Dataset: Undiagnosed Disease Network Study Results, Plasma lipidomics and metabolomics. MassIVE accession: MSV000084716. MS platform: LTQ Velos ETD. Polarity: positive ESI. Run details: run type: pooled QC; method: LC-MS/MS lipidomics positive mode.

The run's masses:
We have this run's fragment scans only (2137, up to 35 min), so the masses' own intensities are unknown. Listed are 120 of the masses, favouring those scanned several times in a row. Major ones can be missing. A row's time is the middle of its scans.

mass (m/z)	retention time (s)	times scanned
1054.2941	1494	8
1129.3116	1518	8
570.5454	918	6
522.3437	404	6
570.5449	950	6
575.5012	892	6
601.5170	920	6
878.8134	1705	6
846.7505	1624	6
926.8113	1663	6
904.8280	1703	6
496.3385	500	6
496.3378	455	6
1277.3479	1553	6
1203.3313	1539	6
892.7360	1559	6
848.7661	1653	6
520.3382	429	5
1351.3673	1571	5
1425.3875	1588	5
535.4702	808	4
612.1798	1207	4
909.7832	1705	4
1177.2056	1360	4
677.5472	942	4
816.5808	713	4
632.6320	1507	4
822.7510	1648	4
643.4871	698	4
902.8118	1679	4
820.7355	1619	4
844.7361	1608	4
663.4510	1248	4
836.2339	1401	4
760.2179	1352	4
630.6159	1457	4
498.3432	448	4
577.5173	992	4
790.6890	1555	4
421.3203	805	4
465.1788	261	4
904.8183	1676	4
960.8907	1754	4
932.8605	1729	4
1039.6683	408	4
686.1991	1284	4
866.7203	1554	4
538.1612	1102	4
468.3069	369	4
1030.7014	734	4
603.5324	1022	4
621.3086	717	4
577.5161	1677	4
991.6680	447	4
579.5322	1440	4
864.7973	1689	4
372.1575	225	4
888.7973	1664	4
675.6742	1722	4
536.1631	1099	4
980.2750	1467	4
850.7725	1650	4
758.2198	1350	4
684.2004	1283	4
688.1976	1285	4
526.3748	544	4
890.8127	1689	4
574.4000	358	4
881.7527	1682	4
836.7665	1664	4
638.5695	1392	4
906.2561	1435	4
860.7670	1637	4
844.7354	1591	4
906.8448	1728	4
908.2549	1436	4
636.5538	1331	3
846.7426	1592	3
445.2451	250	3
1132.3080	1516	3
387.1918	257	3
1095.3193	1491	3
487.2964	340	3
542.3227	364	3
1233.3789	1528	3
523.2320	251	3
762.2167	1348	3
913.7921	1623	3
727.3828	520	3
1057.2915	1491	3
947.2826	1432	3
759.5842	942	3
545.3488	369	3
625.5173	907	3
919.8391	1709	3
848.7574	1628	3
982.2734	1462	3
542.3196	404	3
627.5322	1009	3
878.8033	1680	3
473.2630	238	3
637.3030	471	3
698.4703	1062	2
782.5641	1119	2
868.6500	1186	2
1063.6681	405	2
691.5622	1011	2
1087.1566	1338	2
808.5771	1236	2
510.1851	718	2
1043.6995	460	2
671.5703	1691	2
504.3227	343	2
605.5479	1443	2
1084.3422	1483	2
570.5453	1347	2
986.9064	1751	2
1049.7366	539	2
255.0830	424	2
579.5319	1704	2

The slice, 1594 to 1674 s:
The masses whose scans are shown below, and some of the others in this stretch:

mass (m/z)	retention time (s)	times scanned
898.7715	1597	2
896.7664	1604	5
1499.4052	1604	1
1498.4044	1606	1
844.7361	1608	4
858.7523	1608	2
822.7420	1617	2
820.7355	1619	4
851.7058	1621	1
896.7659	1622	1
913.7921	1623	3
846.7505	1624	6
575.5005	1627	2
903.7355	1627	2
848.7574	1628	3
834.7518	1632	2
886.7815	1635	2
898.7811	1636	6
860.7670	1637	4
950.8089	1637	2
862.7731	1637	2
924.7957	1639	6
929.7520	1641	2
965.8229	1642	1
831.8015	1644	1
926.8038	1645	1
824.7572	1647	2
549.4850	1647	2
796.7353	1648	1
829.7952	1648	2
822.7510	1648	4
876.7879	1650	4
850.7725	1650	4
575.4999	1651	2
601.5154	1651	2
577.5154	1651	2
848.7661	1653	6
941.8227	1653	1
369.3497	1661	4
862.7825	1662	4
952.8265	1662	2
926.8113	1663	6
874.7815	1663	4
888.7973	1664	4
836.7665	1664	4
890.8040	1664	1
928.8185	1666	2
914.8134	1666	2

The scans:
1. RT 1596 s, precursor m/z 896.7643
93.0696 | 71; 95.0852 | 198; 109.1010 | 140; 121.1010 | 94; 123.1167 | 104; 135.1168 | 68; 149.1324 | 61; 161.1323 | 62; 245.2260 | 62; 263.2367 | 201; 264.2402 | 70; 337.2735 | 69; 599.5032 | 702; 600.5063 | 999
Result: triacylglycerol; TG 54:6; C57H98O6; [M+NH4]+.
Fragment ions:
m/z 93.0696 C7H9+
m/z 95.0852 C7H11+
m/z 109.1010 C8H13+
m/z 121.1010 C9H13+
m/z 123.1167 C9H15+
m/z 135.1168 C10H15+
m/z 149.1324 C11H17+
m/z 161.1323 C12H17+
m/z 245.2260 C18H29+
m/z 263.2367 C18H31O+
m/z 337.2735 C21H37O3+
m/z 599.5032 C39H67O4+

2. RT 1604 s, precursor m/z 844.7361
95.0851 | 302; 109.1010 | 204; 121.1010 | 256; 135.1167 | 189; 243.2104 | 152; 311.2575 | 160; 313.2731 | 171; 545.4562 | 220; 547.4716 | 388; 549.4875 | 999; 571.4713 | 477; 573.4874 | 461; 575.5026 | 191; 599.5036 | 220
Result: [M+NH4]+ of TG 50:4, C53H94O6 (rule-based lipid annotation).
Fragment ions:
m/z 95.0851 C7H11+
m/z 109.1010 C8H13+
m/z 121.1010 C9H13+
m/z 135.1167 C10H15+
m/z 243.2104 C18H27+
m/z 311.2575 C19H35O3+
m/z 313.2731 C19H37O3+
m/z 545.4562 C35H61O4+
m/z 547.4716 C35H63O4+
m/z 549.4875 C35H65O4+
m/z 571.4713 C37H63O4+
m/z 573.4874 C37H65O4+
m/z 575.5026 C37H67O4+
m/z 599.5036 C39H67O4+

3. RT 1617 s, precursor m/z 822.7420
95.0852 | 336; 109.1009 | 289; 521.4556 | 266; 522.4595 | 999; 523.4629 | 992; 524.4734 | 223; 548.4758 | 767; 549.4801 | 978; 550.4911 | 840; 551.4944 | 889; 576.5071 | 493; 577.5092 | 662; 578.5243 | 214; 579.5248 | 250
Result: Ion formula C51H98NO6+; adduct and structure open. The selected precursor is its M+2 isotope peak.

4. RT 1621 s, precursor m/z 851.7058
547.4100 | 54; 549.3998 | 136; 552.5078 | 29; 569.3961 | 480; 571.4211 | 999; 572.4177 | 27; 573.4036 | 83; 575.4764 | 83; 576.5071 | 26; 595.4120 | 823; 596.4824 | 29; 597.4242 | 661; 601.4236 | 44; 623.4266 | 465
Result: Ion formula C53H96NaO6+; adduct and structure open. This scan alone may not settle the call. Much of the strong signal is not assigned to this ion.

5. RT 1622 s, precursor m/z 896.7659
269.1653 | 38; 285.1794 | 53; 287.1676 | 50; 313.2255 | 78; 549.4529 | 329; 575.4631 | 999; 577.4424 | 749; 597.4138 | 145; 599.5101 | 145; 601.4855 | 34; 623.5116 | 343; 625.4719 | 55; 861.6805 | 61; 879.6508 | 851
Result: Ion formula C57H102NO6+; adduct and structure open.

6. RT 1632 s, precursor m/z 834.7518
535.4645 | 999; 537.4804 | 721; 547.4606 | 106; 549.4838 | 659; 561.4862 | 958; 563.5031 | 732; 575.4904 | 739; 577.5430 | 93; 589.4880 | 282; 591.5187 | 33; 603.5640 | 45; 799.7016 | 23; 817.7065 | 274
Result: Tentative composition C52H100NO6+. This scan alone may not settle the call.

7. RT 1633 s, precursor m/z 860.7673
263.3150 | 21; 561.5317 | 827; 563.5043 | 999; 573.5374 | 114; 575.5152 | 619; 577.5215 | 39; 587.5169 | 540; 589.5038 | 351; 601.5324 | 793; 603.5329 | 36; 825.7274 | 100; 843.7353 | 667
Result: Tentative composition C54H102NO6+. This scan alone may not settle the call.

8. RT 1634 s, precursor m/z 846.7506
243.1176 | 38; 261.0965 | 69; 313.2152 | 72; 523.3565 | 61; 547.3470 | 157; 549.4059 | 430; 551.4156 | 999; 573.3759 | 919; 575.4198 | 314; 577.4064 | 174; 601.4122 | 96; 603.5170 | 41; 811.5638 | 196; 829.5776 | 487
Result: Tentative composition C53H100NO6+. Much of the strong signal is not assigned to this ion.

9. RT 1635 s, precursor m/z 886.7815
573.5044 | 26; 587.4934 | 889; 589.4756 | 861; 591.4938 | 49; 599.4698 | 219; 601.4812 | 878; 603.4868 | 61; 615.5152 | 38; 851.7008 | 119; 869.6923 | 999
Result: Tentative composition C56H104NO6+. This scan alone may not settle the call.

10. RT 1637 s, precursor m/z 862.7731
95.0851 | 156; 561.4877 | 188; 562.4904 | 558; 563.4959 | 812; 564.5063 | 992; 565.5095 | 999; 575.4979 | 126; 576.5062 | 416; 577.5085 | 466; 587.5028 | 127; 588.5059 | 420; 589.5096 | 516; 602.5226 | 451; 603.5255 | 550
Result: Ion formula C54H102NO6+; adduct and structure open. The selected precursor is its M+2 isotope peak.

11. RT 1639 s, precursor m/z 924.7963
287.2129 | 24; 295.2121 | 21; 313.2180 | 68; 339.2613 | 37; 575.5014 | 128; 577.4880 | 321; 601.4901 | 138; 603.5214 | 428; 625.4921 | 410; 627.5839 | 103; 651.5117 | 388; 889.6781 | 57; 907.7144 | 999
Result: Tentative composition C59H106NO6+. Much of the strong signal is not assigned to this ion.

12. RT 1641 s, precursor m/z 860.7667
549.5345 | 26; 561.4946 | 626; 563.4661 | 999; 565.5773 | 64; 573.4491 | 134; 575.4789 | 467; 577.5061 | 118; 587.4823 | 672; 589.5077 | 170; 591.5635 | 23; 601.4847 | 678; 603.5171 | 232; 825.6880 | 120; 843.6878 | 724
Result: Tentative composition C54H102NO6+. Much of the strong signal is not assigned to this ion.

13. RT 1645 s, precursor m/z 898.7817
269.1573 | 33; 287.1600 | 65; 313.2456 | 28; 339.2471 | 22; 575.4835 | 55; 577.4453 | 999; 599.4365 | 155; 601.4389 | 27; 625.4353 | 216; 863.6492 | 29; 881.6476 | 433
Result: Tentative composition C57H104NO6+.
Fragment ions:
m/z 577.4453 C35H61O6+

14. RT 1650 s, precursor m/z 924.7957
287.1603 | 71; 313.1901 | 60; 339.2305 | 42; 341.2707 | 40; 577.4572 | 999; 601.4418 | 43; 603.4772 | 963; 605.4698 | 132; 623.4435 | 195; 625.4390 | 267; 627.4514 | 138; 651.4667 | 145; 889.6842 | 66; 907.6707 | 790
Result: Ion formula C59H106NO6+; adduct and structure open. This scan alone may not settle the call. Much of the strong signal is not assigned to this ion.

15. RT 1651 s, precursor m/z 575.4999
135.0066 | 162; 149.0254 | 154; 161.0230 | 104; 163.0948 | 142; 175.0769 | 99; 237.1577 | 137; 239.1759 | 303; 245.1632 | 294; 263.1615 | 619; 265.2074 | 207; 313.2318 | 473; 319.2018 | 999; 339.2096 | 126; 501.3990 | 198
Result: Ion formula C37H67O4+; adduct and structure open. This scan alone may not settle the call. Much of the strong signal is not assigned to this ion.

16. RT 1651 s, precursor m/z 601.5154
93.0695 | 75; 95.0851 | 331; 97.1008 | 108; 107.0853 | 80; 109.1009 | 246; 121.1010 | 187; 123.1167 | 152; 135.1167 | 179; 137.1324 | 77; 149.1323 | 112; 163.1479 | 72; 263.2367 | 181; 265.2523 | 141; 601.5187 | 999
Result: C39H69O4+; most likely C39H70O5 as [M+H-H2O]+. No structure assigned. (p = 0.85).
Fragment ions:
m/z 93.0695 C7H9+
m/z 95.0851 C7H11+
m/z 97.1008 C7H13+
m/z 107.0853 C8H11+
m/z 109.1009 C8H13+
m/z 121.1010 C9H13+
m/z 123.1167 C9H15+
m/z 135.1167 C10H15+
m/z 137.1324 C10H17+
m/z 149.1323 C11H17+
m/z 163.1479 C12H19+
m/z 263.2367 C18H31O+
m/z 265.2523 C18H33O+
m/z 601.5187 C39H69O4+ (precursor)

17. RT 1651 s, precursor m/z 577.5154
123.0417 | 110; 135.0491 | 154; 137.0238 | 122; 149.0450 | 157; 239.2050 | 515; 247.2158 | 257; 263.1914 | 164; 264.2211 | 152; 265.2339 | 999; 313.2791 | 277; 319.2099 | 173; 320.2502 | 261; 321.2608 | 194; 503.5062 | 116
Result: Ion formula C37H69O4+; adduct and structure open. This scan alone may not settle the call. Much of the strong signal is not assigned to this ion.

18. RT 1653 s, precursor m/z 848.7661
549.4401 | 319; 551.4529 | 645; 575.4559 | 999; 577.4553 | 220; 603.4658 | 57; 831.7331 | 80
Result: Tentative composition C53H102NO6+. Much of the strong signal is not assigned to this ion.

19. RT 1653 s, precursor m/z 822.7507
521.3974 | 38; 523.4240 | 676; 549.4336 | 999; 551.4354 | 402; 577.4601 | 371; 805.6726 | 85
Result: Tentative composition C51H100NO6+. This scan alone may not settle the call. Much of the strong signal is not assigned to this ion.

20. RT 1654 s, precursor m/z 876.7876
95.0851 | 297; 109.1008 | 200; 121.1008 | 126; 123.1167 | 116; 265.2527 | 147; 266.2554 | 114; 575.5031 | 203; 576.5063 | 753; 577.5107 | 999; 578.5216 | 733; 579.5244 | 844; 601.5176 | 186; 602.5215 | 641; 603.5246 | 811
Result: Tentative composition C55H104NO6+. The selected precursor is its M+2 isotope peak.

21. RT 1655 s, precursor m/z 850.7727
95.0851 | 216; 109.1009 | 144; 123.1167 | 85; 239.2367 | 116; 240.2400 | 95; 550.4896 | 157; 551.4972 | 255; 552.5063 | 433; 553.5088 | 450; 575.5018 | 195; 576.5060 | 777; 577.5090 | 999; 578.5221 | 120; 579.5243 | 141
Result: Ion formula C53H102NO6+; adduct and structure open. The selected precursor is its M+2 isotope peak.

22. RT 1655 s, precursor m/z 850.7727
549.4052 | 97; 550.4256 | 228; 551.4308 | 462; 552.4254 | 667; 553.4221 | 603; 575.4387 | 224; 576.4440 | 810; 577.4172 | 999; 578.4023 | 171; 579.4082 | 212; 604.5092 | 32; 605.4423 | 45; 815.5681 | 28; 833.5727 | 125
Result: Tentative composition C53H102NO6+. The selected precursor is its M+2 isotope peak.

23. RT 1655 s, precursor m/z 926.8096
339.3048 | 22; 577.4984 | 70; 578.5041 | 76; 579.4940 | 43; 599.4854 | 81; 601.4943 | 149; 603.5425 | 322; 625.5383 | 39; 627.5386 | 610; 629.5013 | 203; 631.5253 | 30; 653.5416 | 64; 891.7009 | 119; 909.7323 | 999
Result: Tentative composition C59H106NO6+. The selected precursor is its M+2 isotope peak.

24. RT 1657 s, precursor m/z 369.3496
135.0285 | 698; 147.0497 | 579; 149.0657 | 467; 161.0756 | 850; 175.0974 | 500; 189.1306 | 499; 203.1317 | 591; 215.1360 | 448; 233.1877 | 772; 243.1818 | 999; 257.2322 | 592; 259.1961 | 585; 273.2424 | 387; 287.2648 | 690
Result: Ion formula C27H45+; adduct and structure open. This scan alone may not settle the call. Much of the strong signal is not assigned to this ion.

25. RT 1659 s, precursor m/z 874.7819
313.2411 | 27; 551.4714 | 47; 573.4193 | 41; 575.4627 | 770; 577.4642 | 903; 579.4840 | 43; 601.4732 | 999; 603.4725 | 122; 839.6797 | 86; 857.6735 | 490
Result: Ion formula C55H104NO6+; adduct and structure open. This scan alone may not settle the call. Much of the strong signal is not assigned to this ion.

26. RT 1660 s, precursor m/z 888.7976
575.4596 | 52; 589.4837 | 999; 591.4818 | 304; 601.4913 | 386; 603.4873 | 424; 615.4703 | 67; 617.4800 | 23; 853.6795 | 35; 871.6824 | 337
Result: Tentative composition C56H106NO6+. (p = 0.75).
Fragment ions:
m/z 589.4837 C37H65O5+
m/z 603.4873 C37H65NO5+•

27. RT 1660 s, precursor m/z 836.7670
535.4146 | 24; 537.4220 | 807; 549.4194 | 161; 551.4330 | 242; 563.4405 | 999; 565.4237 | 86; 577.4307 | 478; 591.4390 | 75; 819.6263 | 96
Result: Ion formula C52H102NO6+; adduct and structure open. This scan alone may not settle the call. Much of the strong signal is not assigned to this ion.

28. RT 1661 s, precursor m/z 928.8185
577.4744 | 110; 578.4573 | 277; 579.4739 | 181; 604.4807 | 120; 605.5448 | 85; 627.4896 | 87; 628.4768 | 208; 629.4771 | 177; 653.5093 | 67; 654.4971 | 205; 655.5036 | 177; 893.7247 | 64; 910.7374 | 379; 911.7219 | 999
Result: Ion formula C59H108NO6+; adduct and structure open. The selected precursor is its M+2 isotope peak.

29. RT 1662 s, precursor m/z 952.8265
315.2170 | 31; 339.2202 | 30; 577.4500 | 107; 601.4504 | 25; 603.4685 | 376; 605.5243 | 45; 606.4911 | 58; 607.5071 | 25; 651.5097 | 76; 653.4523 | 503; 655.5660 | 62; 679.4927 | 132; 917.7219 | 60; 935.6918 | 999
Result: Ion formula C61H110NO6+; adduct and structure open. This scan alone may not settle the call. Much of the strong signal is not assigned to this ion.

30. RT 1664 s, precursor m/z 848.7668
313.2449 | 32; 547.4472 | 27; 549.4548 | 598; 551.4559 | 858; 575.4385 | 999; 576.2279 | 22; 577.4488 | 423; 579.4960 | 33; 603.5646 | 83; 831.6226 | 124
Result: Ion formula C53H102NO6+; adduct and structure open. This scan alone may not settle the call. Much of the strong signal is not assigned to this ion.

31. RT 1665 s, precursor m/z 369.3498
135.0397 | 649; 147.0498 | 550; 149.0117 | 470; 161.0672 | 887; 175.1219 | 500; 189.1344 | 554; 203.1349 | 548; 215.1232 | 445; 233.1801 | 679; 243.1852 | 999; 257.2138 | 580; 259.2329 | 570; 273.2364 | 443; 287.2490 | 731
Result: Ion formula C27H45+; adduct and structure open. This scan alone may not settle the call. Much of the strong signal is not assigned to this ion.

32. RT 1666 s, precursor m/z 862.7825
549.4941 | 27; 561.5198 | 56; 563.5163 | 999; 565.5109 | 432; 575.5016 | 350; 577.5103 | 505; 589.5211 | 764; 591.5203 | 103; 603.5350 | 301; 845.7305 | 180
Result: Tentative composition C54H104NO6+.

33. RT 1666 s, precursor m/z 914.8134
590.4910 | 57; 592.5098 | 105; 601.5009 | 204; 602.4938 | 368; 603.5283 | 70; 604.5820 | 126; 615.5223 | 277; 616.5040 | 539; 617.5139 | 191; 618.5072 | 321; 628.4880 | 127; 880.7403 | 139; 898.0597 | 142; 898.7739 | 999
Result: Tentative composition C58H108NO6+.

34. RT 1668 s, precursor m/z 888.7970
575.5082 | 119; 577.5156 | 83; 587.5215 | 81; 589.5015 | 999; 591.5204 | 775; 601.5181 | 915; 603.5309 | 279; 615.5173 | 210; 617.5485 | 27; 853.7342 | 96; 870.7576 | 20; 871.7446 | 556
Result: Ion formula C56H106NO6+; adduct and structure open. (p = 0.98). Likely class: Glycerolipids.
Fragment ions:
m/z 577.5156 C37H69O4+
m/z 587.5215 C35H71O6+
m/z 591.5204 C37H69NO4+•
m/z 601.5181 C39H69O4+
m/z 603.5309 C39H71O4+

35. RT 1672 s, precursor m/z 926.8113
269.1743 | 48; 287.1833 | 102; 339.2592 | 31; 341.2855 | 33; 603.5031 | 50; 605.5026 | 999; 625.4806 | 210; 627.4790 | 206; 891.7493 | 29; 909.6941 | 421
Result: Tentative composition C59H108NO6+. (p = 0.52).
Fragment ions:
m/z 269.1743 C15H25O4+
m/z 605.5026 C37H67NO5+•

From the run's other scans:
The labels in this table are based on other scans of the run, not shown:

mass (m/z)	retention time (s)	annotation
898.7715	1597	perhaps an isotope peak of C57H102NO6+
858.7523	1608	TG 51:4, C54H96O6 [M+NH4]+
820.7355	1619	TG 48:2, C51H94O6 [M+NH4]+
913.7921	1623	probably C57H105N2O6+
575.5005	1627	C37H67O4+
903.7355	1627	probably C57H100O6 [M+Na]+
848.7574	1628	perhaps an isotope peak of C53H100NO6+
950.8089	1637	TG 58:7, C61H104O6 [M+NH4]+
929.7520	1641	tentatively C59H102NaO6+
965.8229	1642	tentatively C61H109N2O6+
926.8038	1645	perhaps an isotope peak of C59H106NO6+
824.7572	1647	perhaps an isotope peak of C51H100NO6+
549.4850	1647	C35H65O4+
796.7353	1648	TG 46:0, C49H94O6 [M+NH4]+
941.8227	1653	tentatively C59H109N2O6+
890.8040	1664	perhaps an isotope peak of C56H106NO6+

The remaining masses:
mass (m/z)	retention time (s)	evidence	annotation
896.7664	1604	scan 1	TG 54:6, C57H98O6 [M+NH4]+
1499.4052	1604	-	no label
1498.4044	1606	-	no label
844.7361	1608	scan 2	TG 50:4, C53H94O6 [M+NH4]+
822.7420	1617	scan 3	perhaps an isotope peak of C51H98NO6+
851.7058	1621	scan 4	probably C53H96NaO6+ (the spectrum may be mixed)
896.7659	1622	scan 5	probably C57H102NO6+
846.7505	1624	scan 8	tentatively C53H100NO6+ (the spectrum may be mixed)
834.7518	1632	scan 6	tentatively C52H100NO6+
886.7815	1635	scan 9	tentatively C56H104NO6+
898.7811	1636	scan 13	tentatively C57H104NO6+
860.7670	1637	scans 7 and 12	tentatively C54H102NO6+
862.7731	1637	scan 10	perhaps an isotope peak of C54H102NO6+
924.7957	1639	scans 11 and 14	tentatively C59H106NO6+ (the spectrum may be mixed)
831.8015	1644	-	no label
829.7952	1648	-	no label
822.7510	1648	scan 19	tentatively C51H100NO6+ (the spectrum may be mixed)
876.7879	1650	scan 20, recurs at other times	perhaps an isotope peak of C55H104NO6+ (perhaps background, or a peak's tail)
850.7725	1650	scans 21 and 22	perhaps an isotope peak of C53H102NO6+
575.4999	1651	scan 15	probably C37H67O4+ (the spectrum may be mixed)
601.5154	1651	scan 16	probably C39H70O5 [M+H-H2O]+
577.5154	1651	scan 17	probably C37H69O4+ (the spectrum may be mixed)
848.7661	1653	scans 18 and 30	tentatively C53H102NO6+ (the spectrum may be mixed)
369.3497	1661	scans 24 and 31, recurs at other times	probably C27H45+ (the spectrum may be mixed) (perhaps background, or a peak's tail)
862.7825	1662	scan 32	tentatively C54H104NO6+
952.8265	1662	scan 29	probably C61H110NO6+ (the spectrum may be mixed)
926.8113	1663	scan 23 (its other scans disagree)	perhaps an isotope peak of C59H106NO6+
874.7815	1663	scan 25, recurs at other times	probably C55H104NO6+ (the spectrum may be mixed) (perhaps background, or a peak's tail)
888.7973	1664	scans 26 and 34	tentatively C56H106NO6+
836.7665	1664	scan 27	probably C52H102NO6+ (the spectrum may be mixed)
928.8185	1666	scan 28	perhaps an isotope peak of C59H108NO6+
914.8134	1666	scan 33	tentatively C58H108NO6+